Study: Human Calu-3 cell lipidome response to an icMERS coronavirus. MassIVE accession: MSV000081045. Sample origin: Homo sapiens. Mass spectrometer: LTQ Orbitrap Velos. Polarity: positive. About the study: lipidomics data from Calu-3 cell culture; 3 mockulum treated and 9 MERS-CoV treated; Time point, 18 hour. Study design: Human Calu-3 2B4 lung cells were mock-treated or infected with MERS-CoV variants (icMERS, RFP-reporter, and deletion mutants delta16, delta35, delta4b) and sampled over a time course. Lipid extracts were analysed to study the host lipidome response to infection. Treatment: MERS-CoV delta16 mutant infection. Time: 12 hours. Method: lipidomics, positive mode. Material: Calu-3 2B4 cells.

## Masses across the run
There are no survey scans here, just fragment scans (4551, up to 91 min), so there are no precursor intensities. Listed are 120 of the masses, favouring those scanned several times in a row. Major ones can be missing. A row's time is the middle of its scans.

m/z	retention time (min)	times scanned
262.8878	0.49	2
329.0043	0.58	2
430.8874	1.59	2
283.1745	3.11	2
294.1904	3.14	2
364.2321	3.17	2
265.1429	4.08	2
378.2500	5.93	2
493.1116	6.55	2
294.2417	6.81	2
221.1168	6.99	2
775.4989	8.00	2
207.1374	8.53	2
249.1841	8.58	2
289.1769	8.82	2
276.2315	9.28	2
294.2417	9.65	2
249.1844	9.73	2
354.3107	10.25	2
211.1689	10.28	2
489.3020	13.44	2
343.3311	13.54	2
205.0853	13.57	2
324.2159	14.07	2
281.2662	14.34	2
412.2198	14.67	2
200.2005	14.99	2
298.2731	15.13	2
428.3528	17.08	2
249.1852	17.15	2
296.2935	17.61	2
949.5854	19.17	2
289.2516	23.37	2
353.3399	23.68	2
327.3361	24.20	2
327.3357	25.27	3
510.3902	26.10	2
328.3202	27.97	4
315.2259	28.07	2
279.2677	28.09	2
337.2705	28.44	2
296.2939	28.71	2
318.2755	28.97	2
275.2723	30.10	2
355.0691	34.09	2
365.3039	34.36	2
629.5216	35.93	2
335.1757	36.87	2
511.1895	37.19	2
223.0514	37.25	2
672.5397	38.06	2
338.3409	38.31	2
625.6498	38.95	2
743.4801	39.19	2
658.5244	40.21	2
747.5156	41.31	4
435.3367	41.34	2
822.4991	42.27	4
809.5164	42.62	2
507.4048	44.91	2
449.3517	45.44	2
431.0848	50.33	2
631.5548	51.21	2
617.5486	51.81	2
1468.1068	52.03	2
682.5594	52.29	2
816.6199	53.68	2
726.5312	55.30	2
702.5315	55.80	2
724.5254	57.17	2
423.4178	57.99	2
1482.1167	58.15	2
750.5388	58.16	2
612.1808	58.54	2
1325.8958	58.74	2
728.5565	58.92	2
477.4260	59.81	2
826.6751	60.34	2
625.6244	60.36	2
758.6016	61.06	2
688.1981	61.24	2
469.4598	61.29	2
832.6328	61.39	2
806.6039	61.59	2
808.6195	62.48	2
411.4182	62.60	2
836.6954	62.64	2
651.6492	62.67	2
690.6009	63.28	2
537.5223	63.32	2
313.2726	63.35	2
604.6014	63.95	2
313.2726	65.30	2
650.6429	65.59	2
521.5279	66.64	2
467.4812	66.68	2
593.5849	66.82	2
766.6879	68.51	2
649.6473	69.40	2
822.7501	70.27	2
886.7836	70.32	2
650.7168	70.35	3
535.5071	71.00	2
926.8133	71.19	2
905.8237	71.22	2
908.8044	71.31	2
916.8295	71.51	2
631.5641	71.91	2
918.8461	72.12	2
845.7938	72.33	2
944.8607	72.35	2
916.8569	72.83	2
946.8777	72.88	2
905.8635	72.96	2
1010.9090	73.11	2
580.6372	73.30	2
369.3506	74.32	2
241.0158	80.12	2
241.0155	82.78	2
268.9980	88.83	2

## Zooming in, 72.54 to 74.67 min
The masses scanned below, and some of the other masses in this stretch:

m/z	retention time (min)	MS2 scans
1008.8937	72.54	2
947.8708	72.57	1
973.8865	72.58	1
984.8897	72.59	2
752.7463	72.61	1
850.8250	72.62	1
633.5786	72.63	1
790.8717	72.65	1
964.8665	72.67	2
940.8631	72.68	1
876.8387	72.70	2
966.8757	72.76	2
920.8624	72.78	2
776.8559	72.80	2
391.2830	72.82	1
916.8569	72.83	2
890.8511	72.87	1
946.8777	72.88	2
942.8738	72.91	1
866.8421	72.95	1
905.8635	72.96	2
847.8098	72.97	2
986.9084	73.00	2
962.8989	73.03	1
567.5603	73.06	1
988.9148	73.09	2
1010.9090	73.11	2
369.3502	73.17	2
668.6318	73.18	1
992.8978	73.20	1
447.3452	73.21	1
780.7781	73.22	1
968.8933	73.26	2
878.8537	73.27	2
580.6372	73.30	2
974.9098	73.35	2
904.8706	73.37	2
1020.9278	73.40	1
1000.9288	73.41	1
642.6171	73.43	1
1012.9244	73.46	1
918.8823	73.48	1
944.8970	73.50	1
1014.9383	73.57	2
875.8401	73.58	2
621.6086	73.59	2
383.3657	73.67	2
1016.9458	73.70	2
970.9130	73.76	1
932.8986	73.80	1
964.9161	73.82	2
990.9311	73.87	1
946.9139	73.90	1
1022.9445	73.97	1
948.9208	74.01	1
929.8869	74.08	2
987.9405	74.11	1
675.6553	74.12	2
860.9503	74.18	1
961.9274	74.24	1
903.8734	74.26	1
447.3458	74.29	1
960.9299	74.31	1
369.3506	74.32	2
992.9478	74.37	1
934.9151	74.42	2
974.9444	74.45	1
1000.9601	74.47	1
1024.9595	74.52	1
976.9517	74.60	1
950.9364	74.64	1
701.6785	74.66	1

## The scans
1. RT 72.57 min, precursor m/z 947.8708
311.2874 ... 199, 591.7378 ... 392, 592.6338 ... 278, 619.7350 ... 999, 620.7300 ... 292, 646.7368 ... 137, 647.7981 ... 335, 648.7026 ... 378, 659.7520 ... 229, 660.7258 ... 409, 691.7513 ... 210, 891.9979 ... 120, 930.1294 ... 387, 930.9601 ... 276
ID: Best ion formula, uncertain: C59H115N2O6+. This ion alone may not settle the call.

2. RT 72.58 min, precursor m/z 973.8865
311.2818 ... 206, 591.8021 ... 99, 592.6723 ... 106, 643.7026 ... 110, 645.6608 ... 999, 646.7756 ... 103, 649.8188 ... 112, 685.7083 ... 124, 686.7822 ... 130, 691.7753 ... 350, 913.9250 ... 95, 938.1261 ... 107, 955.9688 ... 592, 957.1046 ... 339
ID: Best ion formula, uncertain: C61H117N2O6+. This ion alone may not settle the call.

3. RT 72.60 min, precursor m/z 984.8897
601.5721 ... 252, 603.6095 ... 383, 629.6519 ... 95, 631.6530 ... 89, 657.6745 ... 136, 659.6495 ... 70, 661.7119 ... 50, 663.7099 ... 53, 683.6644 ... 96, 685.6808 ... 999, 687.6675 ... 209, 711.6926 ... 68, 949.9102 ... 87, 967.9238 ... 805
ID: Best ion formula, uncertain: C63H118NO6+. This scan alone may not settle the call.

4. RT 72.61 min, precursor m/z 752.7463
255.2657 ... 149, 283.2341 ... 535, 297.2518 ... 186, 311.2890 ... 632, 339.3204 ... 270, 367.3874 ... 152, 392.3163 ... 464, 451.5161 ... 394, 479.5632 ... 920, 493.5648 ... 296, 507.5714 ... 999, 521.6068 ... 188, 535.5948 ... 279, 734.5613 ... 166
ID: Best ion formula, uncertain: C48H98NO4+.

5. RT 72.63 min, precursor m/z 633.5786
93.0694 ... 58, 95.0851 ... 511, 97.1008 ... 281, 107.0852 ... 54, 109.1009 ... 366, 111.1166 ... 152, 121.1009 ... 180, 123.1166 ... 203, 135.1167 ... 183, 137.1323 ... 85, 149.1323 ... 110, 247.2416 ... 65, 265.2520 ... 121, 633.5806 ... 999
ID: Assigned product ions: 109.1009 C8H13+, 95.0851 C7H11+. Best ion formula, uncertain: C41H77O4+.

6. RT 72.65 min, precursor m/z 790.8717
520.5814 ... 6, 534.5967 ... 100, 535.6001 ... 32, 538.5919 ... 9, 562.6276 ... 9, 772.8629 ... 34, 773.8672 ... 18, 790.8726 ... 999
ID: Neutral losses: H2O to 772.8629. Assigned product ions: 772.8629 C54H110N+, 534.5967 C37H76N+. [M+H]+ of C54H111NO; a weak lead is N,N-dioctadecyloctadecan-1-amine oxide, CCCCCCCCCCCCCCCCCC[N+]([O-])(CCCCCCCCCCCCCCCCCC)CCCCCCCCCCCCCCCCCC or something close to it.

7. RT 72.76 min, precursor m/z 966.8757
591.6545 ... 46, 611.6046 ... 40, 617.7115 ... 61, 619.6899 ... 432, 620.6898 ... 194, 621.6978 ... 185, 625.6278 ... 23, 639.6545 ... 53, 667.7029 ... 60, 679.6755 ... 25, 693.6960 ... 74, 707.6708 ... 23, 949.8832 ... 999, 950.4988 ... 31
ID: Best ion formula, uncertain: C63H114NO5+. What was isolated is the M+2 isotope of that ion.

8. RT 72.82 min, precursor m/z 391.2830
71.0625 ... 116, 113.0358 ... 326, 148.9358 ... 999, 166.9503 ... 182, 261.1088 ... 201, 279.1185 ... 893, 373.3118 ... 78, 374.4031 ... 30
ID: Best ion formula, uncertain: C24H39O4+. This scan alone may not settle the call. Some main peaks are unassigned, so the spectrum may be mixed.

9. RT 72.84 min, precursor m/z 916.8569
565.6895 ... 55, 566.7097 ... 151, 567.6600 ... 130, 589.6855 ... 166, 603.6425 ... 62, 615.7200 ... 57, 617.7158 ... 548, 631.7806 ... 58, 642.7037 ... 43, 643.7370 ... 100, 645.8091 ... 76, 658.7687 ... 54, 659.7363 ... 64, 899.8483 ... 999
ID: Best ion formula, uncertain: C59H112NO5+. What was isolated is the M+2 isotope of that ion.

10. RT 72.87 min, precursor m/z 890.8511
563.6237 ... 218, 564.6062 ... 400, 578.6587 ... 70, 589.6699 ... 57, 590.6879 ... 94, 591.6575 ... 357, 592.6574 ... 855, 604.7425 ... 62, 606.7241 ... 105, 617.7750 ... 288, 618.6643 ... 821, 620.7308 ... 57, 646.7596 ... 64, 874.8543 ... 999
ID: Best ion formula, uncertain: C57H112NO5+.

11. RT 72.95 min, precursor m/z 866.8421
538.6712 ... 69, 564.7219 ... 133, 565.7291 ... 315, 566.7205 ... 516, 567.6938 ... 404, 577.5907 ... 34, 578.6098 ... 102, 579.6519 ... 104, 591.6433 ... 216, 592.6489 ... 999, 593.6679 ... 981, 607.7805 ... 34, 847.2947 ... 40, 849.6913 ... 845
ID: Best ion formula, uncertain: C55H110NO5+. What was isolated is the M+2 isotope of that ion.

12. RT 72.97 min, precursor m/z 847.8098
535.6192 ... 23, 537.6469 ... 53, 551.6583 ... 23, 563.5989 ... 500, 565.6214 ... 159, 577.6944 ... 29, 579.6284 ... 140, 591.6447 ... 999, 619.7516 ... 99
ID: Best ion formula, uncertain: C55H107O5+. This scan alone may not settle the call.

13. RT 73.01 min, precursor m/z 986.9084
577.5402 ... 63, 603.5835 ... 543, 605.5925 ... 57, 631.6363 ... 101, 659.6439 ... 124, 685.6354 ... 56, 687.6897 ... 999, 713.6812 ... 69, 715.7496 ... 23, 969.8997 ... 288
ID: The ion is C63H120NO6+. Class: Glycerolipids. This scan alone may not settle the call.

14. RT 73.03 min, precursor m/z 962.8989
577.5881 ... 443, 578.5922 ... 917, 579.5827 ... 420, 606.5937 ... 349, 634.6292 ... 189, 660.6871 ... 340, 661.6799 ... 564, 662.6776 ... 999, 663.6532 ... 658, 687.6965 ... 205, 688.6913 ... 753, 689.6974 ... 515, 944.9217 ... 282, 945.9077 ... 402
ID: The ion is C61H118NO6+. What was isolated is the M+2 isotope of that ion.

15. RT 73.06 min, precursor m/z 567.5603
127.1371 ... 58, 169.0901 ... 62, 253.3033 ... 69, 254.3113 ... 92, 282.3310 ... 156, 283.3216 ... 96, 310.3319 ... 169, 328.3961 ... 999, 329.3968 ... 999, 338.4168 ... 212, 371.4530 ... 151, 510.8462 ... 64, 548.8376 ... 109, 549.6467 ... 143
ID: Best ion formula, uncertain: C39H71N2+. This scan alone may not settle the call.

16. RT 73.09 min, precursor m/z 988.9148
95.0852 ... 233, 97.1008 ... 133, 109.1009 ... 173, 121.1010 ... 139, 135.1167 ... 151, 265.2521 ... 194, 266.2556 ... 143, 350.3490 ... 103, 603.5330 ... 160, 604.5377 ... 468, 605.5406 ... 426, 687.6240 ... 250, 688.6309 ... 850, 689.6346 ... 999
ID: Best ion formula, uncertain: C63H120NO6+. What was isolated is the M+2 isotope of that ion.

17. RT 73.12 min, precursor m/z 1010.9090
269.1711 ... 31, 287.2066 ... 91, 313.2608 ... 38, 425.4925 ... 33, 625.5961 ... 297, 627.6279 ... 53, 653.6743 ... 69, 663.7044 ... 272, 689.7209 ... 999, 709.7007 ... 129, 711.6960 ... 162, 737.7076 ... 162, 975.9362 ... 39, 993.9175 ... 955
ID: Best ion formula, uncertain: C65H120NO6+. This scan alone may not settle the call.

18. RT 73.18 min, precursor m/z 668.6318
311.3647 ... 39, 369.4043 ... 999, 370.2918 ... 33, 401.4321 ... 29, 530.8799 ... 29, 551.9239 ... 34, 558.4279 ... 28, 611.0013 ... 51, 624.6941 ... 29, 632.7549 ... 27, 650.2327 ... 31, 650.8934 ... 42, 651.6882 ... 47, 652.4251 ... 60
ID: Best ion formula, uncertain: C45H82NO2+. This scan alone may not settle the call. Some main peaks are unassigned, so the spectrum may be mixed.

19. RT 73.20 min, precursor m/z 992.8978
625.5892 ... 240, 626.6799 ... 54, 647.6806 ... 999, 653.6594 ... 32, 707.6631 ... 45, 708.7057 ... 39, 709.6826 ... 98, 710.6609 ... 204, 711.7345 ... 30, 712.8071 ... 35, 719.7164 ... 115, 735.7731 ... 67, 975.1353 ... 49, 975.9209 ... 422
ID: Best ion formula, uncertain: C65H118NO5+.

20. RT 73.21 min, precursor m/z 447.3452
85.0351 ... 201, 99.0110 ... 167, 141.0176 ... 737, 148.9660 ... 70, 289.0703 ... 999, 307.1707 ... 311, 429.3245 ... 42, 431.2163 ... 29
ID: Best ion formula, uncertain: C28H47O4+. Some main peaks are unassigned, so the spectrum may be mixed.

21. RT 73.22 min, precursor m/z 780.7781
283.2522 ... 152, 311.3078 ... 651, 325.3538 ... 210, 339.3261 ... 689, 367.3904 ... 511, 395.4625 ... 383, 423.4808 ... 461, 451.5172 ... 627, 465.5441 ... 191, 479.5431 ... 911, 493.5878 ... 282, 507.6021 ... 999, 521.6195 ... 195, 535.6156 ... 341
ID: Best ion formula, uncertain: C50H102NO4+. This scan alone may not settle the call.

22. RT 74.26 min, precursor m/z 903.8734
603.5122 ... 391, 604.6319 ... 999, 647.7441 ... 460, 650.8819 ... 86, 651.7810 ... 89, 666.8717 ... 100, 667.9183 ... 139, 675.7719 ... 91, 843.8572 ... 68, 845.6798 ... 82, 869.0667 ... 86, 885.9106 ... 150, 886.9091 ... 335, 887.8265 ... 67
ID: Best ion formula, uncertain: C59H115O5+. This scan alone may not settle the call.

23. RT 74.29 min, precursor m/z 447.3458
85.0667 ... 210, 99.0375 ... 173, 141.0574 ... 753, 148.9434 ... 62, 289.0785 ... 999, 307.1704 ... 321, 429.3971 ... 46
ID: Best ion formula, uncertain: C28H47O4+. This scan alone may not settle the call. Some main peaks are unassigned, so the spectrum may be mixed.

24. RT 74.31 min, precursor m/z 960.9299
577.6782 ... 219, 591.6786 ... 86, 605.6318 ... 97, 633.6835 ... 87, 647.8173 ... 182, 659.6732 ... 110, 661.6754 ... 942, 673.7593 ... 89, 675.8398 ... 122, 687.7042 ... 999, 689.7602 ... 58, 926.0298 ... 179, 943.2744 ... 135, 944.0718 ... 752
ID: Best ion formula, uncertain: C62H122NO5+. This scan alone may not settle the call.

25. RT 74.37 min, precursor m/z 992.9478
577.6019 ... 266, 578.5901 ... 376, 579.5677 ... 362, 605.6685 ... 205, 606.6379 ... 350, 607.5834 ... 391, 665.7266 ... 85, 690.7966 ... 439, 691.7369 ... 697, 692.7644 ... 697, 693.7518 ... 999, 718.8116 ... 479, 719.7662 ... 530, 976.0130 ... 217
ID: Best ion formula, uncertain: C63H124NO6+. What was isolated is the M+2 isotope of that ion.

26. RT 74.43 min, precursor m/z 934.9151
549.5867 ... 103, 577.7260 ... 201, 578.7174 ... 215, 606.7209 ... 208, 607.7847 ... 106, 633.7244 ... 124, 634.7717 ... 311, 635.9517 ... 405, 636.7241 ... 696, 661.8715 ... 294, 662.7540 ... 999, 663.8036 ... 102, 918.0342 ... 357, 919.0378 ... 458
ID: Best ion formula, uncertain: C60H120NO5+. This scan alone may not settle the call.

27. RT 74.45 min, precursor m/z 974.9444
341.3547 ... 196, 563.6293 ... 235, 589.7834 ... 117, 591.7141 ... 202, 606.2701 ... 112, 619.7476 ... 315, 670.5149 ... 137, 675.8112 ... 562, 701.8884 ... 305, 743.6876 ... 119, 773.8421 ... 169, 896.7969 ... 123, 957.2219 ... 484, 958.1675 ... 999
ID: Best ion formula, uncertain: C63H124NO5+. This scan alone may not settle the call.

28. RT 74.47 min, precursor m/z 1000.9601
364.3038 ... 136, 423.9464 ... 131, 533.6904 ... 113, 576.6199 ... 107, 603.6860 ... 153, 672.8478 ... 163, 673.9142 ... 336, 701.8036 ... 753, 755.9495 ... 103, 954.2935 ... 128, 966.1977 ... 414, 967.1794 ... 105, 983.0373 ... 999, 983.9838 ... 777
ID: Best ion formula, uncertain: C65H126NO5+.

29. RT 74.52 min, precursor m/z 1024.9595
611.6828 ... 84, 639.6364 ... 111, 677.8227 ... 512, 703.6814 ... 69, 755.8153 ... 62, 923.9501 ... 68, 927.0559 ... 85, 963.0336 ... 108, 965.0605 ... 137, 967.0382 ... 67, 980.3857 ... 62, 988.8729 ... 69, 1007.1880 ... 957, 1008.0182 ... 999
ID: Best ion formula, uncertain: C67H126NO5+. This scan alone may not settle the call.

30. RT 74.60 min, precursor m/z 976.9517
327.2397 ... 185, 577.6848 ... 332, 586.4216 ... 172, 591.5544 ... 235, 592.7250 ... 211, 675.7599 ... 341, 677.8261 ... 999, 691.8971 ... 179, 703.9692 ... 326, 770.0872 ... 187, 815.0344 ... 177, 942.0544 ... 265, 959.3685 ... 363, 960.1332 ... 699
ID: Best ion formula, uncertain: C63H124NO5+. What was isolated is the M+2 isotope of that ion.

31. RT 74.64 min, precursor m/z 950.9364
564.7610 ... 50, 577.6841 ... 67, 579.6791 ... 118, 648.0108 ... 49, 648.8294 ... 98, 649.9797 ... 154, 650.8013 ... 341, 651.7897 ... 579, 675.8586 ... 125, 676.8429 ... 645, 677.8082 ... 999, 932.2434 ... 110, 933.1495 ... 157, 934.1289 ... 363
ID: Best ion formula, uncertain: C61H122NO5+. What was isolated is the M+2 isotope of that ion.

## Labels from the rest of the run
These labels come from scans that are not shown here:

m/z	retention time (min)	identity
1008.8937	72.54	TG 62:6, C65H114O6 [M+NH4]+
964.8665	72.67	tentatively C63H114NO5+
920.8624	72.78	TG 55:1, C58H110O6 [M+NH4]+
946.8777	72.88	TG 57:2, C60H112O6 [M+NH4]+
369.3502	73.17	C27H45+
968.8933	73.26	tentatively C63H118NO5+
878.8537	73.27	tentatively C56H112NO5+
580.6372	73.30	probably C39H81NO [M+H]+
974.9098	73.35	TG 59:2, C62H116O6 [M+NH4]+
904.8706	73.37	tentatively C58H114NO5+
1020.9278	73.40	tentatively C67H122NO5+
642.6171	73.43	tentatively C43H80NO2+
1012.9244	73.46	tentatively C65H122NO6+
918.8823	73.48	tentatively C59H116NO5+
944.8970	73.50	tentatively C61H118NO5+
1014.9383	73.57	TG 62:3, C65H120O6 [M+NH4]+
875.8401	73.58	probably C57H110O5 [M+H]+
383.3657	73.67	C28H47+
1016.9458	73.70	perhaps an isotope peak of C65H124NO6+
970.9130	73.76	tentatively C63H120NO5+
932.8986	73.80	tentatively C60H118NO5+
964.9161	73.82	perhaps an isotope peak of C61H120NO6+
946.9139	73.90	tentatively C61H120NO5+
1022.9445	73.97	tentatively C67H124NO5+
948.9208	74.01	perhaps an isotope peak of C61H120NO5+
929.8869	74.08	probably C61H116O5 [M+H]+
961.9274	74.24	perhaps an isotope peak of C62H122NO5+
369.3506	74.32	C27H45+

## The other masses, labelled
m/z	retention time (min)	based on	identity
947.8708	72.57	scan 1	tentatively C59H115N2O6+
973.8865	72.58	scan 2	tentatively C61H117N2O6+
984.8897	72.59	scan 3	tentatively C63H118NO6+
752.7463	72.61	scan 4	tentatively C48H98NO4+
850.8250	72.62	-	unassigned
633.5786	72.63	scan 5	tentatively C41H77O4+
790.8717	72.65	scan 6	tentatively N,N-dioctadecyloctadecan-1-amine oxide or an isomer, C54H111NO [M+H]+, usually a lab contaminant
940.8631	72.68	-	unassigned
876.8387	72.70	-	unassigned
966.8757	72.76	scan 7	perhaps an isotope peak of C63H114NO5+
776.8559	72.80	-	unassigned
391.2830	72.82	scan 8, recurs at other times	tentatively C24H39O4+ (the spectrum may be mixed) (perhaps background, or a peak's tail)
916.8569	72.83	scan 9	perhaps an isotope peak of C59H112NO5+
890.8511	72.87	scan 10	tentatively C57H112NO5+
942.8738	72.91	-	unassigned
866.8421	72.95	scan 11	perhaps an isotope peak of C55H110NO5+
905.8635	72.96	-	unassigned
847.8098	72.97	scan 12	tentatively C55H107O5+
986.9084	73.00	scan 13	probably C63H120NO6+
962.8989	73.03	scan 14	perhaps an isotope peak of C61H118NO6+
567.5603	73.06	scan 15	tentatively C39H71N2+
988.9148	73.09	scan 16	perhaps an isotope peak of C63H120NO6+
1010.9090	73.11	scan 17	tentatively C65H120NO6+
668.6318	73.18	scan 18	tentatively C45H82NO2+ (the spectrum may be mixed)
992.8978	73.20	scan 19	tentatively C65H118NO5+
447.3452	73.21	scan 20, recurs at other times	tentatively C28H47O4+ (the spectrum may be mixed) (perhaps background, or a peak's tail)
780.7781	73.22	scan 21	tentatively C50H102NO4+
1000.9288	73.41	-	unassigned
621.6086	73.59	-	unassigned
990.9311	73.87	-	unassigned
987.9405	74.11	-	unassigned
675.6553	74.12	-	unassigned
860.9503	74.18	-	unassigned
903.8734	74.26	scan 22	tentatively C59H115O5+
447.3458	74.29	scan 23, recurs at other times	tentatively C28H47O4+ (the spectrum may be mixed) (perhaps background, or a peak's tail)
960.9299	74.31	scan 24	tentatively C62H122NO5+
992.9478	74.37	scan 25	perhaps an isotope peak of C63H124NO6+
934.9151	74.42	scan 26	tentatively C60H120NO5+
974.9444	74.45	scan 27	tentatively C63H124NO5+
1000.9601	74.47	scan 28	tentatively C65H126NO5+
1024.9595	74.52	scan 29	tentatively C67H126NO5+
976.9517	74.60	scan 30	perhaps an isotope peak of C63H124NO5+
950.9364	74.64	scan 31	perhaps an isotope peak of C61H122NO5+
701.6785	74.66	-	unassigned